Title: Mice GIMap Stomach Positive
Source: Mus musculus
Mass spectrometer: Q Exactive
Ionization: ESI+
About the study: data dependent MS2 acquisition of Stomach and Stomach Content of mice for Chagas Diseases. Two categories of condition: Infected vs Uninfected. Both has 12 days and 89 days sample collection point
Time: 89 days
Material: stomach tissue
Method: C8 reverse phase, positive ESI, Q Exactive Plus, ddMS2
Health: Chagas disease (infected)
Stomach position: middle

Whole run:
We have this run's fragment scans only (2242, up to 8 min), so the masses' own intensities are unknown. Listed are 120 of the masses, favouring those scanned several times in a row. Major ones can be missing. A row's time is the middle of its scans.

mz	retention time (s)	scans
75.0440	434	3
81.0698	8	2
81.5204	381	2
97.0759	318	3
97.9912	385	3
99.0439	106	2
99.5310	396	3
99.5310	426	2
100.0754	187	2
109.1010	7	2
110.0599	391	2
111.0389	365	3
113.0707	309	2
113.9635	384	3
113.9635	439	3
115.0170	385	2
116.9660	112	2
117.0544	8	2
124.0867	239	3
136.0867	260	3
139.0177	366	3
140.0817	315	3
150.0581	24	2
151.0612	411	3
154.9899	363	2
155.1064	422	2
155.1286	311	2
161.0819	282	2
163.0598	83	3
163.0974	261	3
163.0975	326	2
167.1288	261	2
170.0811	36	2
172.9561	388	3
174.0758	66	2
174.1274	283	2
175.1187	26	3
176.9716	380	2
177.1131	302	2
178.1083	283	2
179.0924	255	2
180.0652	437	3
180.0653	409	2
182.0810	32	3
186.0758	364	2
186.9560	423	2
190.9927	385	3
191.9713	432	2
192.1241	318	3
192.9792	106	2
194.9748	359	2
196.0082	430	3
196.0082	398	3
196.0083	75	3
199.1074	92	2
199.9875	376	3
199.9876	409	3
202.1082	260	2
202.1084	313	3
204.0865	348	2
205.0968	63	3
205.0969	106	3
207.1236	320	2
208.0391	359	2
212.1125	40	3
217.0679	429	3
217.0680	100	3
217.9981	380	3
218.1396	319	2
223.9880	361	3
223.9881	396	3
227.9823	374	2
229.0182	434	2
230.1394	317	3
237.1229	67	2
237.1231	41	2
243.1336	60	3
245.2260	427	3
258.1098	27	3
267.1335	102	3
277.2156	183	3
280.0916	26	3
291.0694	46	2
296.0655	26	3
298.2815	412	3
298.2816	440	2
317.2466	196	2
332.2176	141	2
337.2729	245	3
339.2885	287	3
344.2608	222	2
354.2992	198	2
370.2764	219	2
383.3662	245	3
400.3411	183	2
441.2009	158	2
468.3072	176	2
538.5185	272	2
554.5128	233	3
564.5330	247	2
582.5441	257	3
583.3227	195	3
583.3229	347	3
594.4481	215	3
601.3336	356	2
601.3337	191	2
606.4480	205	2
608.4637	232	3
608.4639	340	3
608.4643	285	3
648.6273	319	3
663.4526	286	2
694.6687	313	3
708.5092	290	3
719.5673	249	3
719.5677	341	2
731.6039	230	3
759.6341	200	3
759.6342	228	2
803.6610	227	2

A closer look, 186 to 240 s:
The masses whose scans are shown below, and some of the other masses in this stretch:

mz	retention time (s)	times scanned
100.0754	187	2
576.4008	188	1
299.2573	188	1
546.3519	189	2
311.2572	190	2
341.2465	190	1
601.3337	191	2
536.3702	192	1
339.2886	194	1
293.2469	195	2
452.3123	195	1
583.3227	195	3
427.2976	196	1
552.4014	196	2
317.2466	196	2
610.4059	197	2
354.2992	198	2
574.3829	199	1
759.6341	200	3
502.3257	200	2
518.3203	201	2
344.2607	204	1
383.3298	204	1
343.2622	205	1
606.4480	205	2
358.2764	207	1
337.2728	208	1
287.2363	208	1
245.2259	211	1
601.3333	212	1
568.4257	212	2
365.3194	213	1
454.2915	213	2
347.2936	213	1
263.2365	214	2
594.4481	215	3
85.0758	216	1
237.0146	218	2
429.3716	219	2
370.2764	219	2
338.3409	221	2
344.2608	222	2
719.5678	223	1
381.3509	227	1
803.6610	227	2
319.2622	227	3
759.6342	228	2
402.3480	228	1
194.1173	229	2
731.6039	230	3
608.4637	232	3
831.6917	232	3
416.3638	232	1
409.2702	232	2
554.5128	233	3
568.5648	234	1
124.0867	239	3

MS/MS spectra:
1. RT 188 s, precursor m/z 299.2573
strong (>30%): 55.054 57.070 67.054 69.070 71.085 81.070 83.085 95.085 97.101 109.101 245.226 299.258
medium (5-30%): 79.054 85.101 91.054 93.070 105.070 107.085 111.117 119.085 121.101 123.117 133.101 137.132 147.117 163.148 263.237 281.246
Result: Ion C18H35O3+, likely [M+H]+ of C18H34O3; structure open. Estimated probability 0.84.
Peaks:
- m/z 299.258 C18H35O3+ (precursor)
- m/z 263.237 C18H31O+ (loss of 2 H2O)
- m/z 245.226 C18H29+ (loss of 3 H2O)
- m/z 163.148 C12H19+
- m/z 147.117 C11H15+
- m/z 137.132 C10H17+
- m/z 133.101 C10H13+
- m/z 123.117 C9H15+
- m/z 121.101 C9H13+
- m/z 119.085 C9H11+
- m/z 111.117 C8H15+
- m/z 109.101 C8H13+
- m/z 107.085 C8H11+
- m/z 105.070 C8H9+
- m/z 97.101 C7H13+
- m/z 95.085 C7H11+
- m/z 93.070 C7H9+
- m/z 91.054 C7H7+
- m/z 85.101 C6H13+
- m/z 83.085 C6H11+
- m/z 81.070 C6H9+
- m/z 79.054 C6H7+
- m/z 71.085 C5H11+
- m/z 69.070 C5H9+
- m/z 67.054 C5H7+
- m/z 57.070 C4H9+
- m/z 55.054 C4H7+

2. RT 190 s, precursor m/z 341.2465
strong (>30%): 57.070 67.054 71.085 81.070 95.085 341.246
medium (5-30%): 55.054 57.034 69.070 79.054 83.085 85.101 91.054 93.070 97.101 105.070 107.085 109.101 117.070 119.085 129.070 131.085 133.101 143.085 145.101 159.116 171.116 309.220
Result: Ion formula probably C23H33O2+. Estimated probability 0.57.
Peaks:
- m/z 341.246 C23H33O2+ (precursor)
- m/z 309.220 C22H29O+ (loss of CH4O)
- m/z 171.116 C13H15+
- m/z 159.116 C12H15+
- m/z 145.101 C11H13+
- m/z 143.085 C11H11+
- m/z 133.101 C10H13+
- m/z 131.085 C10H11+
- m/z 129.070 C10H9+
- m/z 119.085 C9H11+
- m/z 117.070 C9H9+
- m/z 109.101 C8H13+
- m/z 107.085 C8H11+
- m/z 105.070 C8H9+
- m/z 97.101 C7H13+
- m/z 95.085 C7H11+
- m/z 93.070 C7H9+
- m/z 91.054 C7H7+
- m/z 85.101 C6H13+
- m/z 83.085 C6H11+
- m/z 81.070 C6H9+
- m/z 79.054 C6H7+
- m/z 71.085 C5H11+
- m/z 69.070 C5H9+
- m/z 67.054 C5H7+
- m/z 57.070 C4H9+
- m/z 57.034 C3H5O+
- m/z 55.054 C4H7+

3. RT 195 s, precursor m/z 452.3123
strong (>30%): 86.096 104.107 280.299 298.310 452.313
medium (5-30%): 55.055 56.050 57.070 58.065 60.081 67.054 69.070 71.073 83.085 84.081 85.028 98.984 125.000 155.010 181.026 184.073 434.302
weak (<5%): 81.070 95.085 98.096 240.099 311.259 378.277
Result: Ion formula probably C22H47NO6P+. Estimated probability 0.69.
Peaks:
- m/z 452.313 C22H47NO6P+ (precursor)
- m/z 434.302 C22H45NO5P+ (loss of H2O)
- m/z 378.277 C19H41NO4P+ (loss of C3H6O2)
- m/z 311.259 C19H35O3+
- m/z 298.310 C19H40NO+
- m/z 280.299 C19H38N+
- m/z 240.099 C8H19NO5P+
- m/z 184.073 C5H15NO4P+
- m/z 181.026 C5H10O5P+
- m/z 155.010 C3H8O5P+
- m/z 125.000 C2H6O4P+
- m/z 104.107 C5H14NO+
- m/z 98.984 H4O4P+
- m/z 98.096 C6H12N+
- m/z 95.085 C7H11+
- m/z 86.096 C5H12N+
- m/z 85.028 C4H5O2+
- m/z 84.081 C5H10N+
- m/z 83.085 C6H11+
- m/z 81.070 C6H9+
- m/z 69.070 C5H9+
- m/z 67.054 C5H7+
- m/z 60.081 C3H10N+
- m/z 58.065 C3H8N+
- m/z 57.070 C4H9+
- m/z 56.050 C3H6N+
- m/z 55.055 C4H7+

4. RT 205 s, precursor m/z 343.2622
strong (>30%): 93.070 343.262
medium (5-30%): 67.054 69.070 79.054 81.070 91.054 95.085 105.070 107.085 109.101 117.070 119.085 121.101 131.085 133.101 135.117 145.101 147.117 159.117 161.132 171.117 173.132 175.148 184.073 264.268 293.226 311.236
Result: Losses from the precursor: CH4O to 311.236. By mass alone: 173.132 C13H17+, 171.117 C13H15+, 161.132 C12H17+, 159.117 C12H15+, 147.117 C11H15+, 145.101 C11H13+, 135.117 C10H15+, 133.101 C10H13+, 131.085 C10H11+, 121.101 C9H13+, 119.085 C9H11+, 117.070 C9H9+, 109.101 C8H13+, 107.085 C8H11+, 105.070 C8H9+, 95.085 C7H11+, 93.070 C7H9+, 91.054 C7H7+, 81.070 C6H9+, 79.054 C6H7+, 69.070 C5H9+, 67.054 C5H7+. Commonly read as 91.054 (benzyl or tropylium), though other structures fit. No formula scored well. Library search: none.

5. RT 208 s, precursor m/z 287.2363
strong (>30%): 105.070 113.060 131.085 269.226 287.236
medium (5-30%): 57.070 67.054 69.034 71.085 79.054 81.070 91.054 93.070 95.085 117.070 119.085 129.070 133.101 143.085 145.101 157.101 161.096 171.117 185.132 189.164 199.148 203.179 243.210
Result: Ion C20H31O+, likely [M+H-H2O]+ of C20H32O2; structure open. Estimated probability 0.85.
Peaks:
- m/z 287.236 C20H31O+ (precursor)
- m/z 269.226 C20H29+ (loss of H2O)
- m/z 243.210 C18H27+ (loss of C2H4O)
- m/z 203.179 C15H23+ (loss of C5H8O)
- m/z 199.148 C15H19+ (loss of C5H12O)
- m/z 189.164 C14H21+ (loss of C6H10O)
- m/z 185.132 C14H17+
- m/z 171.117 C13H15+
- m/z 161.096 C11H13O+
- m/z 157.101 C12H13+
- m/z 145.101 C11H13+
- m/z 143.085 C11H11+
- m/z 133.101 C10H13+
- m/z 131.085 C10H11+
- m/z 129.070 C10H9+
- m/z 119.085 C9H11+
- m/z 117.070 C9H9+
- m/z 105.070 C8H9+
- m/z 95.085 C7H11+
- m/z 93.070 C7H9+
- m/z 91.054 C7H7+
- m/z 81.070 C6H9+
- m/z 79.054 C6H7+
- m/z 71.085 C5H11+
- m/z 69.034 C4H5O+
- m/z 67.054 C5H7+
- m/z 57.070 C4H9+

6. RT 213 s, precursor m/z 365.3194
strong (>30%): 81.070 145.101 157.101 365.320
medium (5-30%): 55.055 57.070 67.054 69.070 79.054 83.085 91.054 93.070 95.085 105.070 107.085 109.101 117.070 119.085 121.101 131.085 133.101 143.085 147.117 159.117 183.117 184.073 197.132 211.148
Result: Ion formula probably C27H41+. Estimated probability 0.66.
Possible structures for C27H44O2 [M+H-2H2O]+ (probability):
- alfacalcidol, C=C1C(=CC=C2CCCC3(C)C2CCC3C(C)CCCC(C)C)CC(O)CC1O 8%
- Calcidiol, C=C1CCC(O)CC1=CC=C1CCCC2(C)C1CCC2C(C)CCCC(C)(C)O 3%
- other 89%
Peaks:
- m/z 365.320 C27H41+ (precursor)
- m/z 211.148 C16H19+
- m/z 197.132 C15H17+
- m/z 183.117 C14H15+
- m/z 159.117 C12H15+
- m/z 157.101 C12H13+
- m/z 147.117 C11H15+
- m/z 145.101 C11H13+
- m/z 143.085 C11H11+
- m/z 133.101 C10H13+
- m/z 131.085 C10H11+
- m/z 121.101 C9H13+
- m/z 119.085 C9H11+
- m/z 117.070 C9H9+
- m/z 109.101 C8H13+
- m/z 107.085 C8H11+
- m/z 105.070 C8H9+
- m/z 95.085 C7H11+
- m/z 93.070 C7H9+
- m/z 91.054 C7H7+
- m/z 83.085 C6H11+
- m/z 81.070 C6H9+
- m/z 79.054 C6H7+
- m/z 69.070 C5H9+
- m/z 67.054 C5H7+
- m/z 57.070 C4H9+
- m/z 55.055 C4H7+

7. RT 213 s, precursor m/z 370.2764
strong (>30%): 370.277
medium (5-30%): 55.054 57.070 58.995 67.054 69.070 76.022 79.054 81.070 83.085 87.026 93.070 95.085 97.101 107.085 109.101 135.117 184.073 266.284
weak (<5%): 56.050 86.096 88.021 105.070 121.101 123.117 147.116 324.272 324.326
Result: Ion formula probably C21H40NO2S+. Estimated probability 0.66.
Possible structures for C21H39NO2S [M+H]+ (probability):
- CCCCCCCCC=CCCCCCCCC1NC(C(=O)O)CS1 (in silico) 16%
- other 84%
Peaks:
- m/z 370.277 C21H40NO2S+ (precursor)
- m/z 324.272 C20H38NS+ (loss of CH2O2)
- m/z 266.284 C18H36N+
- m/z 147.116 C11H15+
- m/z 135.117 C10H15+
- m/z 123.117 C9H15+
- m/z 121.101 C9H13+
- m/z 109.101 C8H13+
- m/z 107.085 C8H11+
- m/z 105.070 C8H9+
- m/z 97.101 C7H13+
- m/z 95.085 C7H11+
- m/z 93.070 C7H9+
- m/z 88.021 C3H6NS+
- m/z 87.026 C4H7S+
- m/z 86.096 C5H12N+
- m/z 83.085 C6H11+
- m/z 81.070 C6H9+
- m/z 79.054 C6H7+
- m/z 76.022 C2H6NS+
- m/z 69.070 C5H9+
- m/z 67.054 C5H7+
- m/z 58.995 C2H3S+
- m/z 57.070 C4H9+
- m/z 56.050 C3H6N+
- m/z 55.054 C4H7+

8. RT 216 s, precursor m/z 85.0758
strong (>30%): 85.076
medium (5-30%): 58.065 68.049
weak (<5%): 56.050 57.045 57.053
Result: Composition C4H9N2+; not identified further. A better scan would help confirm this. Estimated probability 0.98.
Peaks:
- m/z 85.076 C4H9N2+ (precursor)
- m/z 68.049 C4H6N+ (loss of NH3)
- m/z 58.065 C3H8N+ (loss of HCN)
- m/z 57.045 C2H5N2+ (loss of C2H4)
- m/z 56.050 C3H6N+ (loss of CH3N)

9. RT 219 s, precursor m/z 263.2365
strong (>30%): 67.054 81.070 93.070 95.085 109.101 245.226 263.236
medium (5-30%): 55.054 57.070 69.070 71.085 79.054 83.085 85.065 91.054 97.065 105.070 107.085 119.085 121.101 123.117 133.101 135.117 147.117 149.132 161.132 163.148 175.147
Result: Composition C18H31O+; not identified further. Estimated probability 1.00.
Peaks:
- m/z 263.236 C18H31O+ (precursor)
- m/z 245.226 C18H29+ (loss of H2O)
- m/z 175.147 C13H19+ (loss of C5H12O)
- m/z 163.148 C12H19+
- m/z 161.132 C12H17+
- m/z 149.132 C11H17+
- m/z 147.117 C11H15+
- m/z 135.117 C10H15+
- m/z 133.101 C10H13+
- m/z 123.117 C9H15+
- m/z 121.101 C9H13+
- m/z 119.085 C9H11+
- m/z 109.101 C8H13+
- m/z 107.085 C8H11+
- m/z 105.070 C8H9+
- m/z 97.065 C6H9O+
- m/z 95.085 C7H11+
- m/z 93.070 C7H9+
- m/z 91.054 C7H7+
- m/z 85.065 C5H9O+
- m/z 83.085 C6H11+
- m/z 81.070 C6H9+
- m/z 79.054 C6H7+
- m/z 71.085 C5H11+
- m/z 69.070 C5H9+
- m/z 67.054 C5H7+
- m/z 57.070 C4H9+
- m/z 55.054 C4H7+

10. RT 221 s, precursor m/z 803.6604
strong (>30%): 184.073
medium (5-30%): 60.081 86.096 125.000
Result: By mass alone: 86.096 C5H12N+, 60.081 C3H10N+. No formula scored well. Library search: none.

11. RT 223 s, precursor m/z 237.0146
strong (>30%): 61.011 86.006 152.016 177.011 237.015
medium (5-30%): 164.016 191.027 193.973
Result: [M+H]+ of C10H8N2OS2; best candidate, uncertain: 2-(4,5-dihydro-1,3-thiazol-2-yl)-1,3-benzothiazol-6-ol, Oc1ccc2nc(C3=NCCS3)sc2c1. Estimated probability 0.51.
Possible structures for C10H8N2OS2 [M+H]+ (probability):
- 2-(4,5-dihydro-1,3-thiazol-2-yl)-1,3-benzothiazol-6-ol, Oc1ccc2nc(C3=NCCS3)sc2c1 51%
- 2-(4,5-dihydro-1,3-thiazol-2-yl)-1,2-benzothiazol-3-one, O=c1c2ccccc2sn1C1=NCCS1 4%
- 2-(4,5-dihydro-1,3-thiazol-2-yl)-1,3-benzothiazol-4-ol, Oc1cccc2sc(C3=NCCS3)nc12 4%
- other 41%
Peaks:
- m/z 237.015 C10H9N2OS2+ (precursor)
- m/z 191.027 C9H7N2OS+ (loss of CH2S)
- m/z 177.011 C8H5N2OS+ (loss of C2H4S)
- m/z 164.016 C8H6NOS+ (loss of C2H3NS)
- m/z 152.016 C7H6NOS+ (loss of C3H3NS)
- m/z 86.006 C3H4NS+
- m/z 61.011 C2H5S+

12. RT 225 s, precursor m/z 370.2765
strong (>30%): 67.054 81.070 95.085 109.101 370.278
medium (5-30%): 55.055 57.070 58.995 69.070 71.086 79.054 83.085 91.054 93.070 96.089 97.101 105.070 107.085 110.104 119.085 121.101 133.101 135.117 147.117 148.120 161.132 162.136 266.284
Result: By mass alone: 161.132 C12H17+, 147.117 C11H15+, 135.117 C10H15+, 133.101 C10H13+, 121.101 C9H13+, 119.085 C9H11+, 109.101 C8H13+, 107.085 C8H11+, 105.070 C8H9+, 97.101 C7H13+, 95.085 C7H11+, 93.070 C7H9+, 91.054 C7H7+, 83.085 C6H11+, 81.070 C6H9+, 79.054 C6H7+, 71.086 C5H11+, 69.070 C5H9+, 67.054 C5H7+, 57.070 C4H9+, 55.055 C4H7+. Commonly read as 91.054 (benzyl or tropylium), though other structures fit. Tentative formulas, best first: C21H40NO2S+ 0.30. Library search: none.

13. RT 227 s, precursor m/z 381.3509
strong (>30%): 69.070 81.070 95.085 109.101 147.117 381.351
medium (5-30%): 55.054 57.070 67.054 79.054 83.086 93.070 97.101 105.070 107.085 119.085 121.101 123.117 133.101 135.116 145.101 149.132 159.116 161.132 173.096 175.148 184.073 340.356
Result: Tentative formulas, best first: C28H45+ 0.88. Assuming C28H45+: fragments: 175.148 C13H19+, 161.132 C12H17+, 159.116 C12H15+, 149.132 C11H17+, 147.117 C11H15+, 145.101 C11H13+, 135.116 C10H15+, 133.101 C10H13+, 123.117 C9H15+, 121.101 C9H13+, 119.085 C9H11+, 109.101 C8H13+, 107.085 C8H11+, 105.070 C8H9+, 97.101 C7H13+, 95.085 C7H11+, 93.070 C7H9+, 83.086 C6H11+, 81.070 C6H9+, 79.054 C6H7+, 69.070 C5H9+, 67.054 C5H7+, 57.070 C4H9+, 55.054 C4H7+. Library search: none.

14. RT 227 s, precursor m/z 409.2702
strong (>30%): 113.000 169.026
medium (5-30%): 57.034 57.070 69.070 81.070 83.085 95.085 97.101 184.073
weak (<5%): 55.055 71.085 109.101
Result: Ion C20H42O6P+, likely [M+H]+ of C20H41O6P; structure open. Estimated probability 0.89.
Possible structures for C20H41O6P [M+H]+ (probability):
- CCCCCCCCCCCCCCCC1OCC(COP(=O)(O)OC)O1 (in silico) 19%
- other 81%
Peaks:
- m/z 169.026 C4H10O5P+
- m/z 113.000 CH6O4P+
- m/z 109.101 C8H13+
- m/z 97.101 C7H13+
- m/z 95.085 C7H11+
- m/z 83.085 C6H11+
- m/z 81.070 C6H9+
- m/z 71.085 C5H11+
- m/z 69.070 C5H9+
- m/z 57.070 C4H9+
- m/z 57.034 C3H5O+
- m/z 55.055 C4H7+

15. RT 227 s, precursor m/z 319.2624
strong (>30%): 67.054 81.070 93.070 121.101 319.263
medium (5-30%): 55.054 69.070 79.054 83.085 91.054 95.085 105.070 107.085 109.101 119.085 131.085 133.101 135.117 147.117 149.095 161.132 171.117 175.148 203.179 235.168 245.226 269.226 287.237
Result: A weak lead: FA 20:3;O methyl ester, C21H36O3, [M+H-H2O]+. Estimated probability 0.74.
Peaks:
- m/z 319.263 C21H35O2+ (precursor)
- m/z 287.237 C20H31O+ (loss of CH4O)
- m/z 269.226 C20H29+
- m/z 245.226 C18H29+ (loss of C3H6O2)
- m/z 235.168 C15H23O2+ (loss of C6H12)
- m/z 203.179 C15H23+
- m/z 175.148 C13H19+
- m/z 171.117 C13H15+
- m/z 161.132 C12H17+
- m/z 149.095 C10H13O+
- m/z 147.117 C11H15+
- m/z 135.117 C10H15+
- m/z 133.101 C10H13+
- m/z 131.085 C10H11+
- m/z 121.101 C9H13+
- m/z 119.085 C9H11+
- m/z 109.101 C8H13+
- m/z 107.085 C8H11+
- m/z 105.070 C8H9+
- m/z 95.085 C7H11+
- m/z 93.070 C7H9+
- m/z 91.054 C7H7+
- m/z 83.085 C6H11+
- m/z 81.070 C6H9+
- m/z 79.054 C6H7+
- m/z 69.070 C5H9+
- m/z 67.054 C5H7+
- m/z 55.054 C4H7+

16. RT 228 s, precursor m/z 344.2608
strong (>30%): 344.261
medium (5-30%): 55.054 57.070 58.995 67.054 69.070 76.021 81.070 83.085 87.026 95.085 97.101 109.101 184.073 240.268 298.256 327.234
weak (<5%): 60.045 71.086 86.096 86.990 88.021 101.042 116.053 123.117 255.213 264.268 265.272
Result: Losses from the precursor: NH3 to 327.234, CH2O2 to 298.256. Tentative formulas, best first: C19H38NO2S+ 0.52. The first would be C19H37NO2S as [M+H]+. Assuming C19H38NO2S+: assigned ions: 327.234 C19H35O2S+, 298.256 C18H36NS+, 264.268 C18H34N+, 255.213 C16H31S+, 240.268 C16H34N+, 123.117 C9H15+, 116.053 C5H10NS+, 109.101 C8H13+, 101.042 C5H9S+, 97.101 C7H13+, 95.085 C7H11+, 88.021 C3H6NS+, 87.026 C4H7S+, 86.990 C3H3OS+, 86.096 C5H12N+, 83.085 C6H11+, 81.070 C6H9+, 76.021 C2H6NS+, 71.086 C5H11+, 69.070 C5H9+, 67.054 C5H7+, 60.045 C2H6NO+, 58.995 C2H3S+, 57.070 C4H9+, 55.054 C4H7+. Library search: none.

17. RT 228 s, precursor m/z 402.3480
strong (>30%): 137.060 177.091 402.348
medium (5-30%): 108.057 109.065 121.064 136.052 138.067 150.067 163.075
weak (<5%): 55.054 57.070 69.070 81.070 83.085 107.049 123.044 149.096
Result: By mass alone: 149.096 C10H13O+, 137.060 C8H9O2+, 121.064 C8H9O+, 109.065 C7H9O+, 83.085 C6H11+, 81.070 C6H9+, 69.070 C5H9+, 57.070 C4H9+. No formula scored well. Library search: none.

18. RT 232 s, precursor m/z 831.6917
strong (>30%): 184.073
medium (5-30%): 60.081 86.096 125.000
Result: Ion formula probably C47H96N2O7P+. This ion alone may not settle the call. Estimated probability 0.81.
Peaks:
- m/z 184.073 C5H15NO4P+
- m/z 125.000 C2H6O4P+
- m/z 86.096 C5H12N+
- m/z 60.081 C3H10N+

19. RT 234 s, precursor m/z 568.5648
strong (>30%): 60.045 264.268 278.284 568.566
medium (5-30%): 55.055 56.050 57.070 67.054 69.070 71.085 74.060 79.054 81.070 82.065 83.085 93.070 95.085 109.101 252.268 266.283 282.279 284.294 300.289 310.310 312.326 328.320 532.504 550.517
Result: Ion formula probably C36H74NO3+. Estimated probability 0.89.
Peaks:
- m/z 568.566 C36H74NO3+ (precursor)
- m/z 328.320 C20H42NO2+
- m/z 312.326 C20H42NO+
- m/z 310.310 C20H40NO+
- m/z 300.289 C18H38NO2+
- m/z 284.294 C18H38NO+
- m/z 282.279 C18H36NO+
- m/z 278.284 C19H36N+
- m/z 266.283 C18H36N+
- m/z 264.268 C18H34N+
- m/z 252.268 C17H34N+
- m/z 109.101 C8H13+
- m/z 95.085 C7H11+
- m/z 93.070 C7H9+
- m/z 83.085 C6H11+
- m/z 82.065 C5H8N+
- m/z 81.070 C6H9+
- m/z 79.054 C6H7+
- m/z 74.060 C3H8NO+
- m/z 71.085 C5H11+
- m/z 69.070 C5H9+
- m/z 67.054 C5H7+
- m/z 60.045 C2H6NO+
- m/z 57.070 C4H9+
- m/z 56.050 C3H6N+
- m/z 55.055 C4H7+

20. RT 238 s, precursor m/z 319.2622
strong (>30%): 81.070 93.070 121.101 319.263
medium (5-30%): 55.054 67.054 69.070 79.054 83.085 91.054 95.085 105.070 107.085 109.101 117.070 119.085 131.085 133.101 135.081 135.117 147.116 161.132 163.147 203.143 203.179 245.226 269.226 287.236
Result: A weak lead: FA 20:3;O methyl ester, C21H36O3, [M+H-H2O]+. Estimated probability 0.74.
Peaks:
- m/z 319.263 C21H35O2+ (precursor)
- m/z 287.236 C20H31O+ (loss of CH4O)
- m/z 269.226 C20H29+
- m/z 245.226 C18H29+ (loss of C3H6O2)
- m/z 203.179 C15H23+
- m/z 203.143 C14H19O+
- m/z 163.147 C12H19+
- m/z 161.132 C12H17+
- m/z 147.116 C11H15+
- m/z 135.117 C10H15+
- m/z 135.081 C9H11O+
- m/z 133.101 C10H13+
- m/z 131.085 C10H11+
- m/z 121.101 C9H13+
- m/z 119.085 C9H11+
- m/z 117.070 C9H9+
- m/z 109.101 C8H13+
- m/z 107.085 C8H11+
- m/z 105.070 C8H9+
- m/z 95.085 C7H11+
- m/z 93.070 C7H9+
- m/z 91.054 C7H7+
- m/z 83.085 C6H11+
- m/z 81.070 C6H9+
- m/z 79.054 C6H7+
- m/z 69.070 C5H9+
- m/z 67.054 C5H7+
- m/z 55.054 C4H7+

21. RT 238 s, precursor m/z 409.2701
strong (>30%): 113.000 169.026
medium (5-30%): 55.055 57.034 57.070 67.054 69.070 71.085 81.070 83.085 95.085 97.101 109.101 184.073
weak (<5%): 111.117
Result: Ion C20H42O6P+, likely [M+H]+ of C20H41O6P; structure open. Estimated probability 0.89.
Possible structures for C20H41O6P [M+H]+ (probability):
- CCCCCCCCCCCCCCCC1OCC(COP(=O)(O)OC)O1 (in silico) 19%
- other 81%
Peaks:
- m/z 169.026 C4H10O5P+
- m/z 113.000 CH6O4P+
- m/z 111.117 C8H15+
- m/z 109.101 C8H13+
- m/z 97.101 C7H13+
- m/z 95.085 C7H11+
- m/z 83.085 C6H11+
- m/z 81.070 C6H9+
- m/z 71.085 C5H11+
- m/z 69.070 C5H9+
- m/z 67.054 C5H7+
- m/z 57.070 C4H9+
- m/z 57.034 C3H5O+
- m/z 55.055 C4H7+

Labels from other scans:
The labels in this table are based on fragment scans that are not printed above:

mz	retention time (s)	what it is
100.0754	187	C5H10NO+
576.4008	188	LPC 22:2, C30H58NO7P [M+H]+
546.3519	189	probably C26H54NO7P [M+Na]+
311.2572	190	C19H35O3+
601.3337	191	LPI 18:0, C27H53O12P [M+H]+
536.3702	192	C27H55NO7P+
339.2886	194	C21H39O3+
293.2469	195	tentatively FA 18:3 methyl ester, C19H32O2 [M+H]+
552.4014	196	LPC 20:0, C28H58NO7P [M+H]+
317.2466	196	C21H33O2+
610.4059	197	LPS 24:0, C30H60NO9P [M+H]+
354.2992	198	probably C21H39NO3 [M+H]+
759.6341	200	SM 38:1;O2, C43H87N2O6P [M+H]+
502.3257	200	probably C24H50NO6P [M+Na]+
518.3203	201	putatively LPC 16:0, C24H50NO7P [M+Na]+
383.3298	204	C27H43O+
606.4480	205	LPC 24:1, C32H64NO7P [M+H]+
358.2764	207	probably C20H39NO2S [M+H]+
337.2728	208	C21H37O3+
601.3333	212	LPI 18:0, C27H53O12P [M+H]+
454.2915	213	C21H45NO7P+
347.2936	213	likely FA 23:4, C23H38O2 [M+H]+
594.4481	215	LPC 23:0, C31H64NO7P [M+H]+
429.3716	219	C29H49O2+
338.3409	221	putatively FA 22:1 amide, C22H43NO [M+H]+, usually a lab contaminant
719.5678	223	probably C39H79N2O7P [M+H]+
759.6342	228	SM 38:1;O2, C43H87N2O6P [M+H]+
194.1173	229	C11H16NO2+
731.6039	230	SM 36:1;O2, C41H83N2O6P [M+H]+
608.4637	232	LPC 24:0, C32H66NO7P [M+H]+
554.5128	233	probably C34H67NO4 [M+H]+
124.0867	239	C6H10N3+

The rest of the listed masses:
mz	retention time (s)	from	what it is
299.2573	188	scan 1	probably C18H34O3 [M+H]+
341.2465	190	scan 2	tentatively C23H33O2+
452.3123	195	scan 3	tentatively C22H47NO6P+
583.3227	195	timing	probably [M+H-H2O]+ of the molecule that gives 601.3337 (LPI 18:0)
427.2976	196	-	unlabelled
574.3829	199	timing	probably [M+Na]+ of the molecule that gives 552.4014 (LPC 20:0)
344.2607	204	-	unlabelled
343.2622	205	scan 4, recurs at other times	unlabelled (perhaps background, or a peak's tail)
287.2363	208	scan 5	probably C20H32O2 [M+H-H2O]+
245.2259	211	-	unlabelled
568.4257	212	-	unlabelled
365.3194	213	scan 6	tentatively C27H41+
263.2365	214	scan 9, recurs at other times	C18H31O+ (perhaps background, or a peak's tail)
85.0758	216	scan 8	probably C4H9N2+
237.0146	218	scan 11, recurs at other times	tentatively 2-(4,5-dihydro-1,3-thiazol-2-yl)-1,3-benzothiazol-6-ol, C10H8N2OS2 [M+H]+ (perhaps background, or a peak's tail)
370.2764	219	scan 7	tentatively C21H40NO2S+
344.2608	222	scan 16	unlabelled
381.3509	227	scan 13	unlabelled
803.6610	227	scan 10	unlabelled
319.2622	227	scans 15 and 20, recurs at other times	tentatively FA 20:3;O methyl ester, C21H36O3 [M+H-H2O]+ (perhaps background, or a peak's tail)
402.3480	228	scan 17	unlabelled
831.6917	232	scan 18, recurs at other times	tentatively C47H96N2O7P+ (perhaps background, or a peak's tail)
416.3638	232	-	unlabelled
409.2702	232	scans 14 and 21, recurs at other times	probably C20H41O6P [M+H]+ (perhaps background, or a peak's tail)
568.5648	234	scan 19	tentatively C36H74NO3+

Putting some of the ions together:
- At 191 s, 2 masses probably come from one molecule, LPI 18:0 (C27H53O12P): 601.3337 [M+H]+ and 583.3227 [M+H-H2O]+.
- At 196 s, 2 masses probably come from one molecule, LPC 20:0 (C28H58NO7P): 552.4014 [M+H]+ and 574.3829 [M+Na]+.